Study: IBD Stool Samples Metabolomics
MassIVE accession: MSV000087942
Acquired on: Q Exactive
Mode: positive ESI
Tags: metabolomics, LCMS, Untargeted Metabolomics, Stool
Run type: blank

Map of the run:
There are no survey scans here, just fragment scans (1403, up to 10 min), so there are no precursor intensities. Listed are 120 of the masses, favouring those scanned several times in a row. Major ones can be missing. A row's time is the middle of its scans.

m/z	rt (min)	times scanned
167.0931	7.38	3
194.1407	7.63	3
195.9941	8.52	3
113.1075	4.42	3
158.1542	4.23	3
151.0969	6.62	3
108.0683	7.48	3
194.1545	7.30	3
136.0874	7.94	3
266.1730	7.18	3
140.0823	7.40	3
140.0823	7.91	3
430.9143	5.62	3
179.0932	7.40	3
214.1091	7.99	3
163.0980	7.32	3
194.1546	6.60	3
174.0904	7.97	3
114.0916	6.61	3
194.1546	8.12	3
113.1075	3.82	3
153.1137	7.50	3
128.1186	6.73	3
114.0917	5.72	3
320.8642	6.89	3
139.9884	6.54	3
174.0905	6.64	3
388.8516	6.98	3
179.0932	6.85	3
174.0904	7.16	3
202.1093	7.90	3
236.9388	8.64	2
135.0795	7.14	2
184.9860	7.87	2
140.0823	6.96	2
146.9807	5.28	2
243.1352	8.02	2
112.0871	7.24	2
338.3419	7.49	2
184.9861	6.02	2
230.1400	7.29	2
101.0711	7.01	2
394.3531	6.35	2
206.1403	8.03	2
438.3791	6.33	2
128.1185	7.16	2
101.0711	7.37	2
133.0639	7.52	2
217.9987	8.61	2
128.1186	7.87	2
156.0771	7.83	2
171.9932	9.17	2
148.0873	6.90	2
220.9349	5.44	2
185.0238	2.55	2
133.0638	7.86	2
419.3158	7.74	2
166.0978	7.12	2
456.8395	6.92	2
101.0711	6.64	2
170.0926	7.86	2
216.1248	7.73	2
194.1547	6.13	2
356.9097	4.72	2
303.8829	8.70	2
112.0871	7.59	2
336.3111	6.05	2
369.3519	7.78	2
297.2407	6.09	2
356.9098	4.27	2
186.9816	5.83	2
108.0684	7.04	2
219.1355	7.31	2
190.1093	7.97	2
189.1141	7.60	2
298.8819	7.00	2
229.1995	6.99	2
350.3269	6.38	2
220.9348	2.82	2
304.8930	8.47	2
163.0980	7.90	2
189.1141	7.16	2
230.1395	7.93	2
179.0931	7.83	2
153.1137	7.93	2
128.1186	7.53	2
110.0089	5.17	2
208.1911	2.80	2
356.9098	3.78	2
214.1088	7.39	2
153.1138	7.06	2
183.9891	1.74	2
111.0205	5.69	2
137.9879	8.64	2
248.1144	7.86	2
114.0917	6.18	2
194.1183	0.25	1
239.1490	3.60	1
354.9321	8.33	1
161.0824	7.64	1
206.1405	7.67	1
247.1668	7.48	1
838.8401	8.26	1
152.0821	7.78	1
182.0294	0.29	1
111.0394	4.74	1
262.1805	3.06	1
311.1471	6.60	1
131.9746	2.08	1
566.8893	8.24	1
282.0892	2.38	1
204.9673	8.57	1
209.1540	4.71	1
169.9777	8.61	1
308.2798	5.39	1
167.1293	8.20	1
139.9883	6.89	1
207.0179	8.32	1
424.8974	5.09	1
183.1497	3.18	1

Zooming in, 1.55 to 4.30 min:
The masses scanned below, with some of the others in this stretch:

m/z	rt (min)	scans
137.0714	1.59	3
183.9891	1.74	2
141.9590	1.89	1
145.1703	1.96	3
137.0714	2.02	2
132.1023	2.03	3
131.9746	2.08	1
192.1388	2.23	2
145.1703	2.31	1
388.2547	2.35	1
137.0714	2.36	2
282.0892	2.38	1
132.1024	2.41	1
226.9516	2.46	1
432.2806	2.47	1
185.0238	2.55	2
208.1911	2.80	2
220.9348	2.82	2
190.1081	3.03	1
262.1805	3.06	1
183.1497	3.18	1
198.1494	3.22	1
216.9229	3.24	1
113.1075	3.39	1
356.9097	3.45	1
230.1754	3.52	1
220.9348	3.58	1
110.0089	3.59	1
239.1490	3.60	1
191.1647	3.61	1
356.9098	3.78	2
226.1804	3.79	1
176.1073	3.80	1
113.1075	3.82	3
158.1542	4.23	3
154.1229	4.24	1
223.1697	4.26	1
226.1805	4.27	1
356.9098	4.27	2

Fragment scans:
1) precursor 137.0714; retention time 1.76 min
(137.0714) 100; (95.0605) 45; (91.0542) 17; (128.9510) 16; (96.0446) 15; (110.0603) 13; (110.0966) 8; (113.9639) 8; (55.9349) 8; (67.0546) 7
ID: The ion is C7H9N2O+.
Annotated peaks: 137.0714 C7H9N2O+ precursor | 110.0603 C6H8NO+ (loss of HCN) | 96.0446 C5H6NO+ (loss of C2H3N) | 95.0605 C5H7N2+ (loss of C2H2O) | 67.0546 C5H7+ (loss of C2H2N2O)

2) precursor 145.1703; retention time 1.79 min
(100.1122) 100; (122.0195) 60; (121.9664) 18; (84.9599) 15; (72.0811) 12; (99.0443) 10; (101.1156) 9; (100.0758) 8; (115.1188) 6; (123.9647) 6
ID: Likely formula C8H20N2 ([M+H]+, ion C8H21N2+). Class: Organonitrogen compounds.
Annotated peaks: 100.1122 C6H14N+ (loss of C2H7N) | 72.0811 C4H10N+ (loss of C4H11N)

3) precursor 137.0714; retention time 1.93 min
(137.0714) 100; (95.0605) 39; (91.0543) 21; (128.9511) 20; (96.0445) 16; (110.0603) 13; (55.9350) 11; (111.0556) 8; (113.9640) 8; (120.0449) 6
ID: The ion is C7H9N2O+.
Annotated peaks: 137.0714 C7H9N2O+ precursor | 120.0449 C7H6NO+ (loss of NH3) | 111.0556 C5H7N2O+ (loss of C2H2) | 110.0603 C6H8NO+ (loss of HCN) | 96.0445 C5H6NO+ (loss of C2H3N) | 95.0605 C5H7N2+ (loss of C2H2O)

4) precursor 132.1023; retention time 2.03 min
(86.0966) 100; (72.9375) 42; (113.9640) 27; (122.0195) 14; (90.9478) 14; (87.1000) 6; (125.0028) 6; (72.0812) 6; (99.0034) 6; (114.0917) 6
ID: Likely formula C6H13NO2 ([M+H]+, ion C6H14NO2+). Class: Carboxylic acids and derivatives.
Candidates for C6H13NO2 [M+H]+, with the chance of each: Leucine, CC(C)CC(N)C(=O)O: 29% | Isoleucine, CCC(C)C(N)C(=O)O: 12% | Norleucine, CCCCC(N)C(=O)O: 5% | not listed: 54%
Annotated peaks: 114.0917 C6H12NO+ (loss of H2O) | 86.0966 C5H12N+ (loss of CH2O2) | 72.0812 C4H10N+ (loss of C2H4O2)

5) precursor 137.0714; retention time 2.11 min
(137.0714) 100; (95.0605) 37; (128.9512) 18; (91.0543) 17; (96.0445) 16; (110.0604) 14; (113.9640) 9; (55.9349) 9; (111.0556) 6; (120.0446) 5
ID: The ion is C7H9N2O+.
Annotated peaks: 137.0714 C7H9N2O+ precursor | 120.0446 C7H6NO+ (loss of NH3) | 111.0556 C5H7N2O+ (loss of C2H2) | 110.0604 C6H8NO+ (loss of HCN) | 96.0445 C5H6NO+ (loss of C2H3N) | 95.0605 C5H7N2+ (loss of C2H2O)

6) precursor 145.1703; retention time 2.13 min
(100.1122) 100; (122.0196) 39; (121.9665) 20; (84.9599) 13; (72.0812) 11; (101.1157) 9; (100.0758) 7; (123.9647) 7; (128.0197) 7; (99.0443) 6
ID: Likely formula C8H20N2 ([M+H]+, ion C8H21N2+). Class: Organonitrogen compounds.
Annotated peaks: 100.1122 C6H14N+ (loss of C2H7N) | 72.0812 C4H10N+ (loss of C4H11N)

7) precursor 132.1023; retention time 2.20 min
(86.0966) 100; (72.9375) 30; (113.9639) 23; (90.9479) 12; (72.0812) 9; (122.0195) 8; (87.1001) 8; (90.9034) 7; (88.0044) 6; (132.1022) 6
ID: Likely formula C6H13NO2 ([M+H]+, ion C6H14NO2+). Class: Carboxylic acids and derivatives.
Candidates for C6H13NO2 [M+H]+, with the chance of each: Leucine, CC(C)CC(N)C(=O)O: 29% | Isoleucine, CCC(C)C(N)C(=O)O: 12% | Norleucine, CCCCC(N)C(=O)O: 5% | not listed: 54%
Annotated peaks: 132.1022 C6H14NO2+ precursor | 86.0966 C5H12N+ (loss of CH2O2) | 72.0812 C4H10N+ (loss of C2H4O2)

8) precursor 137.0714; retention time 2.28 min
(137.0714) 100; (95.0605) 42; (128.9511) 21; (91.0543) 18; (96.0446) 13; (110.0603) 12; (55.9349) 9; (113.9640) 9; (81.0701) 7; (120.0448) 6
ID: The ion is C7H9N2O+.
Annotated peaks: 137.0714 C7H9N2O+ precursor | 120.0448 C7H6NO+ (loss of NH3) | 110.0603 C6H8NO+ (loss of HCN) | 96.0446 C5H6NO+ (loss of C2H3N) | 95.0605 C5H7N2+ (loss of C2H2O) | 81.0701 C6H9+ (loss of CN2O)

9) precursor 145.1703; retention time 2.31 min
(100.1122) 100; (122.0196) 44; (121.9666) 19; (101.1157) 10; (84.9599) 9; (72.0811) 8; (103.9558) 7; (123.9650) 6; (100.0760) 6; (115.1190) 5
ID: Likely formula C8H20N2 ([M+H]+, ion C8H21N2+). Class: Organonitrogen compounds.
Annotated peaks: 100.1122 C6H14N+ (loss of C2H7N) | 72.0811 C4H10N+ (loss of C4H11N)

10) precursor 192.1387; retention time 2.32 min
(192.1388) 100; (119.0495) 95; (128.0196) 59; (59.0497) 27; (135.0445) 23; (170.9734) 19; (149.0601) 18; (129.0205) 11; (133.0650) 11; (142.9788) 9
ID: The ion is C12H18NO+. Class: Benzene and substituted derivatives.
Annotated peaks: 192.1388 C12H18NO+ precursor | 133.0650 C9H9O+ (loss of C3H9N) | 119.0495 C8H7O+ (loss of C4H11N) | 59.0497 C3H7O+ (loss of C9H11N)

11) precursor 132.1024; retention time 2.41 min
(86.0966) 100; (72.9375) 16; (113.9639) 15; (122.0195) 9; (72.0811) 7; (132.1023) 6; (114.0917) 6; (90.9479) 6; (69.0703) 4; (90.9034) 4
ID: Likely formula C6H13NO2 ([M+H]+, ion C6H14NO2+). Class: Carboxylic acids and derivatives.
Candidates for C6H13NO2 [M+H]+, with the chance of each: Leucine, CC(C)CC(N)C(=O)O: 29% | Isoleucine, CCC(C)C(N)C(=O)O: 12% | Norleucine, CCCCC(N)C(=O)O: 5% | not listed: 54%
Annotated peaks: 132.1023 C6H14NO2+ precursor | 114.0917 C6H12NO+ (loss of H2O) | 86.0966 C5H12N+ (loss of CH2O2) | 72.0811 C4H10N+ (loss of C2H4O2) | 69.0703 C5H9+ (loss of CH5NO2)

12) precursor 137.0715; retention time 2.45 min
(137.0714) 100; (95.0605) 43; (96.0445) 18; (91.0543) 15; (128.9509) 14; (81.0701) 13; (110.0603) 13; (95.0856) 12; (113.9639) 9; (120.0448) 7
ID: The ion is C7H9N2O+.
Annotated peaks: 137.0714 C7H9N2O+ precursor | 120.0448 C7H6NO+ (loss of NH3) | 110.0603 C6H8NO+ (loss of HCN) | 96.0445 C5H6NO+ (loss of C2H3N) | 95.0605 C5H7N2+ (loss of C2H2O) | 81.0701 C6H9+ (loss of CN2O)

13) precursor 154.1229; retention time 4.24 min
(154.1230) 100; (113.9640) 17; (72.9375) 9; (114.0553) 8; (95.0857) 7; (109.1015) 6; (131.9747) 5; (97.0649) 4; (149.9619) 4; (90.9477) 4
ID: Tentative composition C9H16NO+.

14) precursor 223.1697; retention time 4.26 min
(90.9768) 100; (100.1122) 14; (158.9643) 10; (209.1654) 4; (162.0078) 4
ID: Tentative composition C14H23O2+. This scan alone may not settle the call. Much of the strong signal is not assigned to this ion.

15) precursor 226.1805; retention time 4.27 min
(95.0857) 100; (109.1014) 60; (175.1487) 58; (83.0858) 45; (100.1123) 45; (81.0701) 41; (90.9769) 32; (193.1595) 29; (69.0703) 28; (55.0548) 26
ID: Tentative composition C13H24NO2+.
Annotated peaks: 109.1014 C8H13+ (loss of C5H11NO2) | 100.1123 C6H14N+ (loss of C7H10O2) | 95.0857 C7H11+ (loss of C6H13NO2) | 83.0858 C6H11+ (loss of C7H13NO2) | 81.0701 C6H9+ (loss of C7H15NO2) | 69.0703 C5H9+ (loss of C8H15NO2) | 55.0548 C4H7+ (loss of C9H17NO2)

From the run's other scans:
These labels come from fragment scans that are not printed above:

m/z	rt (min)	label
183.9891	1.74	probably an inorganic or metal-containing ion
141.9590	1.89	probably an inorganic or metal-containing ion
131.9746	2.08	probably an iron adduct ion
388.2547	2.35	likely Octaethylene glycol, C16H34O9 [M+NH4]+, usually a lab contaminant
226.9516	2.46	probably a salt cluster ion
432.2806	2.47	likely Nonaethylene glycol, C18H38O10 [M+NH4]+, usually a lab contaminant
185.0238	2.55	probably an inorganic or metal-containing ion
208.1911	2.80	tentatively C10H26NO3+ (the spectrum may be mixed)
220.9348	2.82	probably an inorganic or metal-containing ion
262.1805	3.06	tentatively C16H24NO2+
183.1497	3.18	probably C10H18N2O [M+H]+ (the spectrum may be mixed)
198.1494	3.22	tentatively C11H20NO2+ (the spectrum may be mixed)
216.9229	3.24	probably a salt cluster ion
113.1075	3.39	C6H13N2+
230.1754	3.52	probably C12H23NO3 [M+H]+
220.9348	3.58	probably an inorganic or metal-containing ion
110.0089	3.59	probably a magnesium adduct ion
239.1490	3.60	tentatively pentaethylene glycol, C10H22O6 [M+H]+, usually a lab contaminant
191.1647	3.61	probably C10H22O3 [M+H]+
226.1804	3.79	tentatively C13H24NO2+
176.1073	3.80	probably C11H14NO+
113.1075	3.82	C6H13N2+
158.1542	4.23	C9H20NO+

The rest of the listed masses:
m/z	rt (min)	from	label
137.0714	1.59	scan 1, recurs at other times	C7H9N2O+ (perhaps background, or a peak's tail)
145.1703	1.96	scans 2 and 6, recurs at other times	probably C8H20N2 [M+H]+ (perhaps background, or a peak's tail)
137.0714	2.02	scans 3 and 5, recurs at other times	C7H9N2O+ (perhaps background, or a peak's tail)
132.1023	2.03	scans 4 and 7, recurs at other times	probably C6H13NO2 [M+H]+ (perhaps background, or a peak's tail)
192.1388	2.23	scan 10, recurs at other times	C12H18NO+ (perhaps background, or a peak's tail)
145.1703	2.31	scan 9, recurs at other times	probably C8H20N2 [M+H]+ (perhaps background, or a peak's tail)
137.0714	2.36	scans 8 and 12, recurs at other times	C7H9N2O+ (perhaps background, or a peak's tail)
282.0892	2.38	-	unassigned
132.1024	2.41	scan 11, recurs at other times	probably C6H13NO2 [M+H]+ (perhaps background, or a peak's tail)
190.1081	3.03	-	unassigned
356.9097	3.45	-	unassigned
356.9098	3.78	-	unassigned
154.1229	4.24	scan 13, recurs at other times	tentatively C9H16NO+ (perhaps background, or a peak's tail)
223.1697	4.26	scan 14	tentatively C14H23O2+ (the spectrum may be mixed)
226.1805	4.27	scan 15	tentatively C13H24NO2+
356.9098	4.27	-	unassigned